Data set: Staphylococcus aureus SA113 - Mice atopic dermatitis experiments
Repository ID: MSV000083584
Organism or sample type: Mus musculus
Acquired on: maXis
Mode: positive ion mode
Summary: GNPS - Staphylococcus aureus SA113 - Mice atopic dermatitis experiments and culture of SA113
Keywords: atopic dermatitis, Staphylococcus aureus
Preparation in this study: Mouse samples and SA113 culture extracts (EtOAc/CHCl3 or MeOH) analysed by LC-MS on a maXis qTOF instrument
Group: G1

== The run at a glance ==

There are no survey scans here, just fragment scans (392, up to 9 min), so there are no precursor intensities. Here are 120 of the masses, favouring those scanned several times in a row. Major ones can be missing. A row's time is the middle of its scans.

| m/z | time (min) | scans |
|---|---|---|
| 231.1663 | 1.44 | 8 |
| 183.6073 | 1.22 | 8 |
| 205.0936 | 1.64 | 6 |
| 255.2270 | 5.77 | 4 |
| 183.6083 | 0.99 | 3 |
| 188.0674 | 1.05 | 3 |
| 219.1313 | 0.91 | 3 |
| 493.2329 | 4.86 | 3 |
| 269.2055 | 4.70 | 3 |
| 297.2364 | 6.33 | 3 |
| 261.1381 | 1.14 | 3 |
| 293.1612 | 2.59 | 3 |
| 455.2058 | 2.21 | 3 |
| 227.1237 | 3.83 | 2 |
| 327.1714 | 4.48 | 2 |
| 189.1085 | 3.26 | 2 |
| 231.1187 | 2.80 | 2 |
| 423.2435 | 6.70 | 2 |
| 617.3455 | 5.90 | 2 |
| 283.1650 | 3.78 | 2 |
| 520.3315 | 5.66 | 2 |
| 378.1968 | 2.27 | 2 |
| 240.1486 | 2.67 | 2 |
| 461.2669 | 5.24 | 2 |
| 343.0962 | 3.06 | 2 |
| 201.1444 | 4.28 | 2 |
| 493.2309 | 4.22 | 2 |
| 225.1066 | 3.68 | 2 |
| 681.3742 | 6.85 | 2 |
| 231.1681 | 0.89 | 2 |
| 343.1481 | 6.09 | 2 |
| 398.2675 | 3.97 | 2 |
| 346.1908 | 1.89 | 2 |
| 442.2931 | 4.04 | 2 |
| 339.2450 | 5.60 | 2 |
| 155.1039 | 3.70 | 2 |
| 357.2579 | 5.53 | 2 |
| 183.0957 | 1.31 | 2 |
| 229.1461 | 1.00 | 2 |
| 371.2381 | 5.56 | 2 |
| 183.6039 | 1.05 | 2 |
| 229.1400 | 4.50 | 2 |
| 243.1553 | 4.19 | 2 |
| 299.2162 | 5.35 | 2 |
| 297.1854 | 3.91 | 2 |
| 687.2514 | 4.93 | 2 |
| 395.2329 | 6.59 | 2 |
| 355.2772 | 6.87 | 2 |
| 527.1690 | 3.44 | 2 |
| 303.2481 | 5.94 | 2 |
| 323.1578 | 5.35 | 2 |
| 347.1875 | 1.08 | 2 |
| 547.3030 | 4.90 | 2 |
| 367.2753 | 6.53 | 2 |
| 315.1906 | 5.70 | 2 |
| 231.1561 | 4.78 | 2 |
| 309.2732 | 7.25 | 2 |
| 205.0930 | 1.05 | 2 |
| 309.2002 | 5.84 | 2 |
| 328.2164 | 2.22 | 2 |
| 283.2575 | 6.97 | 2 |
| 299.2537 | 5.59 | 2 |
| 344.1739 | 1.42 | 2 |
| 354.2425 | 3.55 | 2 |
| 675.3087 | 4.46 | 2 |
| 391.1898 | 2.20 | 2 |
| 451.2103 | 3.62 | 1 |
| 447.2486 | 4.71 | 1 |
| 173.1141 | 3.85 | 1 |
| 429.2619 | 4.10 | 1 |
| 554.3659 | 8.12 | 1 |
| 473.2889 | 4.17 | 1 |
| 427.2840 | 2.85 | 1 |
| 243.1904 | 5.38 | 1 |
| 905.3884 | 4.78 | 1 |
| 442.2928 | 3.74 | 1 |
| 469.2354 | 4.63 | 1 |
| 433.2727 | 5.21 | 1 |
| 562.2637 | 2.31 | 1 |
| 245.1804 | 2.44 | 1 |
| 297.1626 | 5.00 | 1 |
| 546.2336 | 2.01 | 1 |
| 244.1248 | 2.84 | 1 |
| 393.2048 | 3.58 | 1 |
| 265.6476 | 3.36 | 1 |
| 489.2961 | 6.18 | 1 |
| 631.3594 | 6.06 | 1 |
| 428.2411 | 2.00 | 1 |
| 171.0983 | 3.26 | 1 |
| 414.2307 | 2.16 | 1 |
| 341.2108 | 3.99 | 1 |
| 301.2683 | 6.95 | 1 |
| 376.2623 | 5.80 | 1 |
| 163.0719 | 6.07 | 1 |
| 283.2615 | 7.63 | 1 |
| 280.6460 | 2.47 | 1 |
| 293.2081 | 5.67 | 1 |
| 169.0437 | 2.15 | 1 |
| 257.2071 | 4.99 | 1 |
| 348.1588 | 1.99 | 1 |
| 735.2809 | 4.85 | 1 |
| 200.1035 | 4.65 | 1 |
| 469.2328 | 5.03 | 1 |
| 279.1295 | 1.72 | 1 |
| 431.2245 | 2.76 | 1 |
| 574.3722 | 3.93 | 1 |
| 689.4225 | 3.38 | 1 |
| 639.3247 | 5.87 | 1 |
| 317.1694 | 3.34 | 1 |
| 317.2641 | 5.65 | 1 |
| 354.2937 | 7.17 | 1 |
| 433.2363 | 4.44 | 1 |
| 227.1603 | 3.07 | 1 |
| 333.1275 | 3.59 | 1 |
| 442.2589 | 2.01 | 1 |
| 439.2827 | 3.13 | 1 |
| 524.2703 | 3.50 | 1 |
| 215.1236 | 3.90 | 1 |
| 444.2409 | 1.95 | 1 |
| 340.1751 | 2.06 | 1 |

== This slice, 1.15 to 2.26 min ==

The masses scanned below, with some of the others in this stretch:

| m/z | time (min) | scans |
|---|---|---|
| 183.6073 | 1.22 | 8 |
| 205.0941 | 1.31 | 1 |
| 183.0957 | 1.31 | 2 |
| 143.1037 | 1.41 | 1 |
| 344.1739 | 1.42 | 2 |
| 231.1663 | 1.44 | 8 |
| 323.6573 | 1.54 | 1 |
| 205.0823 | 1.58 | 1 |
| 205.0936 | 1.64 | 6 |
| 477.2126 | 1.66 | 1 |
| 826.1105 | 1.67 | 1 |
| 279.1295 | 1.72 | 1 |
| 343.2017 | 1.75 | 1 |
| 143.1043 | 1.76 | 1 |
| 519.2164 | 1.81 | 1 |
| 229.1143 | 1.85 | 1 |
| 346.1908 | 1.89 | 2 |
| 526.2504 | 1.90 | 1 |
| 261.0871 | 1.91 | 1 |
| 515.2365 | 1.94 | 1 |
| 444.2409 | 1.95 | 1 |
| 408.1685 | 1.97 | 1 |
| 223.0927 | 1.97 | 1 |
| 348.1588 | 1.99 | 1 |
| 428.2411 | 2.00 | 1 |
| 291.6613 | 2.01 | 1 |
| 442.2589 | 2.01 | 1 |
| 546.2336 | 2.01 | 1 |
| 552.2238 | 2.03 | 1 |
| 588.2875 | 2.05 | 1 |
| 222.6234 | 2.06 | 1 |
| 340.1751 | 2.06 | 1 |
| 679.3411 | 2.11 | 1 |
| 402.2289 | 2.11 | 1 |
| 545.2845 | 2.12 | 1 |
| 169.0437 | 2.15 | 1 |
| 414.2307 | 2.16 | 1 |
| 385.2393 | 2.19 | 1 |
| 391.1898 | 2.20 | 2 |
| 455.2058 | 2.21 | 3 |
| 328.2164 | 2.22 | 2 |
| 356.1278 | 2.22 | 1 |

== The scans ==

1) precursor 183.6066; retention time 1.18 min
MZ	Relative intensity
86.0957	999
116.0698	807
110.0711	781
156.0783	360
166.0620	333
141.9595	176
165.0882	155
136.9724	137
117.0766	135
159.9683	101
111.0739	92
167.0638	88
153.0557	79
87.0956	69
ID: Unknown.

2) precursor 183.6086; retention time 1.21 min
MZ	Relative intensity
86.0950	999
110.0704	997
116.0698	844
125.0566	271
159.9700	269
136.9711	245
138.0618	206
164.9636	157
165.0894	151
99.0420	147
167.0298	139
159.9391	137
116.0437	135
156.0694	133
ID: No confident match or formula.

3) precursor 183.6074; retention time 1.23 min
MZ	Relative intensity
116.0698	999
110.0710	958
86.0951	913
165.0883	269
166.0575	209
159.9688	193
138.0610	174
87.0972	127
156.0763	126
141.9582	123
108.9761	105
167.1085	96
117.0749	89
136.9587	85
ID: Unassigned.

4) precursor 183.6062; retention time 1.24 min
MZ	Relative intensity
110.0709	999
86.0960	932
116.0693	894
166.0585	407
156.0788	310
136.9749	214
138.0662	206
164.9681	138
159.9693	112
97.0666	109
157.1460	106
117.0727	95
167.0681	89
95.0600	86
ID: Unassigned.

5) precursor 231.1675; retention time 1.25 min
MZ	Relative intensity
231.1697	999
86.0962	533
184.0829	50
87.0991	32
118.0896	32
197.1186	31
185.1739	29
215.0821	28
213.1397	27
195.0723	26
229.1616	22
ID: Likely formula C11H22N2O3 ([M+H]+, ion C11H23N2O3+). Class: Carboxylic acids and derivatives. This scan alone may not settle the call.
Fragment ions: 86.0962 C5H12N+; 231.1697 C11H23N2O3+ precursor

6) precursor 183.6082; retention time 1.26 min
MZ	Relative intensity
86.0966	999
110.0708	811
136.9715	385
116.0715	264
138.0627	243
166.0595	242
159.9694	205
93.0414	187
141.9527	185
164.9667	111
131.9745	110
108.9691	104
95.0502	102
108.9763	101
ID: No annotation.

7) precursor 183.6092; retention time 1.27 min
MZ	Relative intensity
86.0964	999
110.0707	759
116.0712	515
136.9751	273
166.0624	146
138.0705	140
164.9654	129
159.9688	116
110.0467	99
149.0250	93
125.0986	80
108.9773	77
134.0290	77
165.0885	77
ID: No annotation.

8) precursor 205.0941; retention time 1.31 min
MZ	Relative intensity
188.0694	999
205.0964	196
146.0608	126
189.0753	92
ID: [M+H]+ of C11H12N2O2, probably Tryptophan, NC(Cc1c[nH]c2ccccc12)C(=O)O. Class: Indoles and derivatives.
Possible structures for C11H12N2O2 [M+H]+ (probability): Tryptophan, NC(Cc1c[nH]c2ccccc12)C(=O)O, p=82%; none of these, p=18%
Fragment ions: 146.0608 C9H8NO+ (loss of C2H5NO); 188.0694 C11H10NO2+ (loss of NH3); 205.0964 C11H13N2O2+ precursor

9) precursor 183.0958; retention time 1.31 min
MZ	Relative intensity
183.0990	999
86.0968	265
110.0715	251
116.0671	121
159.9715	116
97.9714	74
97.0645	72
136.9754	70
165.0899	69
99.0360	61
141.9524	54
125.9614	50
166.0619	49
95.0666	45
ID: Unknown.

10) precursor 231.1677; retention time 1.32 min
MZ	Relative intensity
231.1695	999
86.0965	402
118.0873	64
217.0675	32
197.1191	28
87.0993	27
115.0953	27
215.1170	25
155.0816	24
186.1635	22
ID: [M+H]+ of C11H22N2O3; a weak lead is H-Ile-Val-OH, CCC(C)C(N)C(=O)NC(C(=O)O)C(C)C or something close to it. Class: Carboxylic acids and derivatives. This scan alone may not settle the call.
Possible structures for C11H22N2O3 [M+H]+ (probability): H-Ile-Val-OH, CCC(C)C(N)C(=O)NC(C(=O)O)C(C)C, p=47%; Leucylvaline, CC(C)CC(N)C(=O)NC(C(=O)O)C(C)C, p=6%; none of these, p=47%
Fragment ions: 86.0965 C5H12N+; 118.0873 C5H12NO2+; 231.1695 C11H23N2O3+ precursor

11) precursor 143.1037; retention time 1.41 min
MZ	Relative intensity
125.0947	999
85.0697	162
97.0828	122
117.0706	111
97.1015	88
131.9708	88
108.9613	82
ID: Precursor loses H2O to 125.0947.

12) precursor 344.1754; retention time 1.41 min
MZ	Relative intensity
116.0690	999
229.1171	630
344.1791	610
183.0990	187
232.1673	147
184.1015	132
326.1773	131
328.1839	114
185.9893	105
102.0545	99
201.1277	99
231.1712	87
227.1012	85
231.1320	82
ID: Ion formula probably C15H26N3O6+. The call may need more than this one scan.

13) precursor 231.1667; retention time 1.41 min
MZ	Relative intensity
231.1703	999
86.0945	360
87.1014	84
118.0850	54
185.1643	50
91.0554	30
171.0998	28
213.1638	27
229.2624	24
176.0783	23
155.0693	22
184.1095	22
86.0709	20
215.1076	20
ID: Ion formula probably C11H23N2O3+. This scan alone may not settle the call.

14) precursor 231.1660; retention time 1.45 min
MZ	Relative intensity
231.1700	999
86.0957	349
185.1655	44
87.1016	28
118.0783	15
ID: [M+H]+ of C11H22N2O3; a weak lead is H-Ile-Val-OH, CCC(C)C(N)C(=O)NC(C(=O)O)C(C)C or something close to it. Class: Carboxylic acids and derivatives.
Fragment ions: 86.0957 C5H12N+; 185.1655 C10H21N2O+ (loss of CH2O2); 231.1700 C11H23N2O3+ precursor

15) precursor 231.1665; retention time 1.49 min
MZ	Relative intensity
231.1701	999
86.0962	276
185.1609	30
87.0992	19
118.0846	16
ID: [M+H]+ of C11H22N2O3; a weak lead is H-Ile-Val-OH, CCC(C)C(N)C(=O)NC(C(=O)O)C(C)C or something close to it. Class: Carboxylic acids and derivatives.
Fragment ions: 86.0962 C5H12N+; 231.1701 C11H23N2O3+ precursor

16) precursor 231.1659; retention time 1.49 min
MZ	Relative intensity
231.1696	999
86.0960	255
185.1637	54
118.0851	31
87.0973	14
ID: [M+H]+ of C11H22N2O3; a weak lead is H-Ile-Val-OH, CCC(C)C(N)C(=O)NC(C(=O)O)C(C)C or something close to it. Class: Carboxylic acids and derivatives.
Possible structures for C11H22N2O3 [M+H]+ (probability): H-Ile-Val-OH, CCC(C)C(N)C(=O)NC(C(=O)O)C(C)C, p=50%; Leucylvaline, CC(C)CC(N)C(=O)NC(C(=O)O)C(C)C, p=6%; none of these, p=44%
Fragment ions: 86.0960 C5H12N+; 118.0851 C5H12NO2+; 185.1637 C10H21N2O+ (loss of CH2O2); 231.1696 C11H23N2O3+ precursor

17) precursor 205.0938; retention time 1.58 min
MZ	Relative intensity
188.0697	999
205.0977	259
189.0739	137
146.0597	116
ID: [M+H]+ of C11H12N2O2, probably Tryptophan, NC(Cc1c[nH]c2ccccc12)C(=O)O. Class: Indoles and derivatives.
Possible structures for C11H12N2O2 [M+H]+ (probability): Tryptophan, NC(Cc1c[nH]c2ccccc12)C(=O)O, p=83%; none of these, p=17%
Fragment ions: 146.0597 C9H8NO+ (loss of C2H5NO); 188.0697 C11H10NO2+ (loss of NH3); 205.0977 C11H13N2O2+ precursor

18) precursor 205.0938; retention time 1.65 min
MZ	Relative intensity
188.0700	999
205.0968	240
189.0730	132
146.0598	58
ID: Likely formula C11H12N2O2 ([M+H]+, ion C11H13N2O2+).
Possible structures for C11H12N2O2 [M+H]+ (probability): 2-(1H-indol-3-ylmethylamino)acetic acid, O=C(O)CNCc1c[nH]c2ccccc12, p=13%; Tryptophan, NC(Cc1c[nH]c2ccccc12)C(=O)O, p=5%; none of these, p=82%
Fragment ions: 146.0598 C9H8NO+ (loss of C2H5NO); 188.0700 C11H10NO2+ (loss of NH3); 205.0968 C11H13N2O2+ precursor

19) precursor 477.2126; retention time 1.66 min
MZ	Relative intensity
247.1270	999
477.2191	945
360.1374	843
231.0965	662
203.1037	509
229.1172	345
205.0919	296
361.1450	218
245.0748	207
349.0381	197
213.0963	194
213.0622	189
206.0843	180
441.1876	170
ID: Unassigned.

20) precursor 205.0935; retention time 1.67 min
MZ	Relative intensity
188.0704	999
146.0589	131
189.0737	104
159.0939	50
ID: [M+H]+ of C11H12N2O2, probably Tryptophan, NC(Cc1c[nH]c2ccccc12)C(=O)O. Class: Indoles and derivatives.
Possible structures for C11H12N2O2 [M+H]+ (probability): Tryptophan, NC(Cc1c[nH]c2ccccc12)C(=O)O, p=84%; none of these, p=16%
Fragment ions: 146.0589 C9H8NO+ (loss of C2H5NO); 188.0704 C11H10NO2+ (loss of NH3)

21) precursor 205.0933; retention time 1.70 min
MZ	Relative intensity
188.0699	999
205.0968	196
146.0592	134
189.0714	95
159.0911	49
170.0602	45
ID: [M+H]+ of C11H12N2O2, probably Tryptophan, NC(Cc1c[nH]c2ccccc12)C(=O)O. Class: Indoles and derivatives.
Possible structures for C11H12N2O2 [M+H]+ (probability): Tryptophan, NC(Cc1c[nH]c2ccccc12)C(=O)O, p=84%; none of these, p=16%
Fragment ions: 146.0592 C9H8NO+ (loss of C2H5NO); 159.0911 C10H11N2+ tryptophan immonium; 170.0602 C11H8NO+ (loss of H2O + NH3); 188.0699 C11H10NO2+ (loss of NH3); 205.0968 C11H13N2O2+ precursor

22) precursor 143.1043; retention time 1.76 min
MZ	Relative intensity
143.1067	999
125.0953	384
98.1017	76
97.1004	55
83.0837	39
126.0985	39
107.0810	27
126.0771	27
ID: Likely formula C8H14O2 ([M+H]+, ion C8H15O2+). This scan alone may not settle the call.
Possible structures for C8H14O2 [M+H]+ (probability): gamma-Octanolactone, CCCCC1CCC(=O)O1, p=8%; 3,6-Octanedione, CCC(=O)CCC(=O)CC, p=3%; 6-methylheptane-2,5-dione, CC(=O)CCC(=O)C(C)C, p=3%; 3-methylheptane-2,6-dione, CC(=O)CCC(C)C(C)=O, p=3%; 2,5-Octanedione, CCCC(=O)CCC(C)=O, p=3%; none of these, p=80%
Fragment ions: 97.1004 C7H13+ (loss of CH2O2); 125.0953 C8H13O+ (loss of H2O); 143.1067 C8H15O2+ precursor

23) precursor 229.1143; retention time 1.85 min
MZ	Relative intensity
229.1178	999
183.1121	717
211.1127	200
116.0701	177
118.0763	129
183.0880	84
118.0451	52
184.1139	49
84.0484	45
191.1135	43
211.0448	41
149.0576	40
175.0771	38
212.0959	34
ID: Precursor loses CH2O2 to 183.1121. Low-mass fragments fit 116.0701 C5H10NO2+. Candidate ion formulas, none certain: C10H17N2O4+, score 0.41.

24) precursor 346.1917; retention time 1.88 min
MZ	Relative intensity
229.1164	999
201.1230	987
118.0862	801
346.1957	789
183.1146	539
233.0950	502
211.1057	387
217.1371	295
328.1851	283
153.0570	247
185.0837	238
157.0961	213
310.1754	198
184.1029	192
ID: Precursor loses H2O to 328.1851, 2 H2O to 310.1754. Low-mass fragments fit 118.0862 C5H12NO2+.

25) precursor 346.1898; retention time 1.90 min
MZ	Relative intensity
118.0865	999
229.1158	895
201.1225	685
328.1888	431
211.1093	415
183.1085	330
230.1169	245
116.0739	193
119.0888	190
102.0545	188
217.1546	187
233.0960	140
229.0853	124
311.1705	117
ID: Low-mass fragments fit 118.0865 C5H12NO2+, 102.0545 C4H8NO2+.

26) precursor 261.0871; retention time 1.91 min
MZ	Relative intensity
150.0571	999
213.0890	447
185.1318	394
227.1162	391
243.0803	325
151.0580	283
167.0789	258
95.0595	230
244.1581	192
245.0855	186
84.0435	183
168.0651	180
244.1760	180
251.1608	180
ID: Precursor loses H2O to 243.0803.

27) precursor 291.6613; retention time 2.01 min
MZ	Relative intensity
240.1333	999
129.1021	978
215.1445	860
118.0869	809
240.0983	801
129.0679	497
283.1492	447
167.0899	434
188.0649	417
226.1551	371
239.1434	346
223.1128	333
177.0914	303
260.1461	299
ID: Not annotated.

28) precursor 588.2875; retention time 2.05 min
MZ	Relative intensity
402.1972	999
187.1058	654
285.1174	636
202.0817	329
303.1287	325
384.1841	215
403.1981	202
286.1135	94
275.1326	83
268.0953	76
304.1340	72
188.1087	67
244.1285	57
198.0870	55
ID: Ion formula probably C24H42N7O10+. Class: Carboxylic acids and derivatives.
Fragment ions: 198.0870 C8H12N3O3+; 202.0817 C7H12N3O4+; 244.1285 C10H18N3O4+

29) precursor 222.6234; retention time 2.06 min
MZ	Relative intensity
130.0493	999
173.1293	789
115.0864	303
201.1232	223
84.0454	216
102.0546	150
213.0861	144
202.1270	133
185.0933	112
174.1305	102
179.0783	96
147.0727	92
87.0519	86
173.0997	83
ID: Not annotated.

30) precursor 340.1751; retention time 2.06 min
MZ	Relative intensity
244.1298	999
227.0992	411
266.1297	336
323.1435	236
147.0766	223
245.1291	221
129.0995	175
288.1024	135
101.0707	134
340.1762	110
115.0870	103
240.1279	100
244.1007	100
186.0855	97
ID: Low-mass fragments fit 115.0870 C5H11N2O+, 101.0707 C4H9N2O+.

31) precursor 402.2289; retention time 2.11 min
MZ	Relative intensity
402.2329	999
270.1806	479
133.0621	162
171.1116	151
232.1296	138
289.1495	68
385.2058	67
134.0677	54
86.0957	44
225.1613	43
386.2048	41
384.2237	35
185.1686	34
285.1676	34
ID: Precursor loses NH3 to 385.2058. Low-mass fragments fit 86.0957 C5H12N+.

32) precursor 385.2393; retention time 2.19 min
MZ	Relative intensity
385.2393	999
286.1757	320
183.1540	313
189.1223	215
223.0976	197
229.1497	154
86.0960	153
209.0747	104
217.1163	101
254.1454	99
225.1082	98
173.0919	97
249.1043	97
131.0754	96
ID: Low-mass fragments fit 86.0960 C5H12N+. Commonly read as 86.0960 (leucine or isoleucine immonium), though other structures fit.

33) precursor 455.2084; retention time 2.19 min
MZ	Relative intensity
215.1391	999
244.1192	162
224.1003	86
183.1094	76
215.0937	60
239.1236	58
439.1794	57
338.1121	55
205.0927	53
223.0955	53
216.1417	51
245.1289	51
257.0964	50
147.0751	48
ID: Candidate ion formulas, none certain: C24H31N4O3S+, score 0.10.

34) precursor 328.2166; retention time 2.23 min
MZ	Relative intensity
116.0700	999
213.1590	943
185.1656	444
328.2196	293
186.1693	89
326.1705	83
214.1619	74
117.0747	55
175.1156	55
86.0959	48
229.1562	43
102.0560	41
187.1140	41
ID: Likely formula C16H29N3O4 ([M+H]+, ion C16H30N3O4+). Class: Carboxylic acids and derivatives.
Possible structures for C16H29N3O4 [M+H]+ (probability): Val-Leu-Pro, CC(C)CC(NC(=O)C(N)C(C)C)C(=O)N1CCCC1C(=O)O, p=29%; Val-Ile-Pro, CCC(C)C(NC(=O)C(N)C(C)C)C(=O)N1CCCC1C(=O)O, p=14%; Ile-Val-Pro, CCC(C)C(N)C(=O)NC(C(=O)N1CCCC1C(=O)O)C(C)C, p=6%; Leu-Val-Pro, CC(C)CC(N)C(=O)NC(C(=O)N1CCCC1C(=O)O)C(C)C, p=5%; none of these, p=46%
Fragment ions: 86.0959 C5H12N+; 102.0560 C4H8NO2+; 116.0700 C5H10NO2+; 185.1656 C10H21N2O+; 187.1140 C13H15O+; 213.1590 C11H21N2O2+; 229.1562 C11H21N2O3+ (loss of C5H9NO)

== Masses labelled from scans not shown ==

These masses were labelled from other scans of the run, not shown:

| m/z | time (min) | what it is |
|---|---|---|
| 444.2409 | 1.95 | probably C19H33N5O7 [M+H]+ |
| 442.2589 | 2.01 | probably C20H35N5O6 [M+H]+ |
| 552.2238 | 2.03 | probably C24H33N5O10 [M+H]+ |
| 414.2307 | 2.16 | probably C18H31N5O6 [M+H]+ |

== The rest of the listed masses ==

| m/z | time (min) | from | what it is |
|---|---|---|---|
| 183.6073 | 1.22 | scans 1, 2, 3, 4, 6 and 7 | not assigned |
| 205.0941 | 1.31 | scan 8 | likely Tryptophan, C11H12N2O2 [M+H]+ |
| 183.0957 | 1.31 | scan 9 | not assigned |
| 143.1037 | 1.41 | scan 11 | not assigned |
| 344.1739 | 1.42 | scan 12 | tentatively C15H26N3O6+ |
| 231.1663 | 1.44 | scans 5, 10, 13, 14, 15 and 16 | tentatively H-Ile-Val-OH or an isomer, C11H22N2O3 [M+H]+ |
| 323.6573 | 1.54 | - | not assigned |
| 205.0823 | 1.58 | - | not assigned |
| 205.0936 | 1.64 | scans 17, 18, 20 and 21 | likely Tryptophan, C11H12N2O2 [M+H]+ |
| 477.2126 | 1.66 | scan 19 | not assigned |
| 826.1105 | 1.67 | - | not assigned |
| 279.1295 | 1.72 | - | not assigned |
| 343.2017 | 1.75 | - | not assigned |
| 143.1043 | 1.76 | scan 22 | probably C8H14O2 [M+H]+ |
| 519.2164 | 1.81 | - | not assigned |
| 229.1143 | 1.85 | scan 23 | not assigned |
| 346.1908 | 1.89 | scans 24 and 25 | not assigned |
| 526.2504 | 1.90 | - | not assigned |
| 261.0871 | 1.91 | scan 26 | not assigned |
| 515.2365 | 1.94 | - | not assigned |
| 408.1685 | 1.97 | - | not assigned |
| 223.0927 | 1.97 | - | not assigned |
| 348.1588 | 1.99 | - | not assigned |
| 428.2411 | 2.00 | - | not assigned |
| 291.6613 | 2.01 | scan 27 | not assigned |
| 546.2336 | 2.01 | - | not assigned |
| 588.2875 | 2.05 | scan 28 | tentatively C24H42N7O10+ |
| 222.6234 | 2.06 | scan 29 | not assigned |
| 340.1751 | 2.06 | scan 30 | not assigned |
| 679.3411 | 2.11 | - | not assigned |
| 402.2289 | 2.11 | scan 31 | not assigned |
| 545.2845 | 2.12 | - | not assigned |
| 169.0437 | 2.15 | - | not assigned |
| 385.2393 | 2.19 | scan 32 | not assigned |
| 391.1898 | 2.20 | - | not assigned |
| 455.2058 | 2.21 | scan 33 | not assigned |
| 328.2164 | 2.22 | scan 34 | probably C16H29N3O4 [M+H]+ |
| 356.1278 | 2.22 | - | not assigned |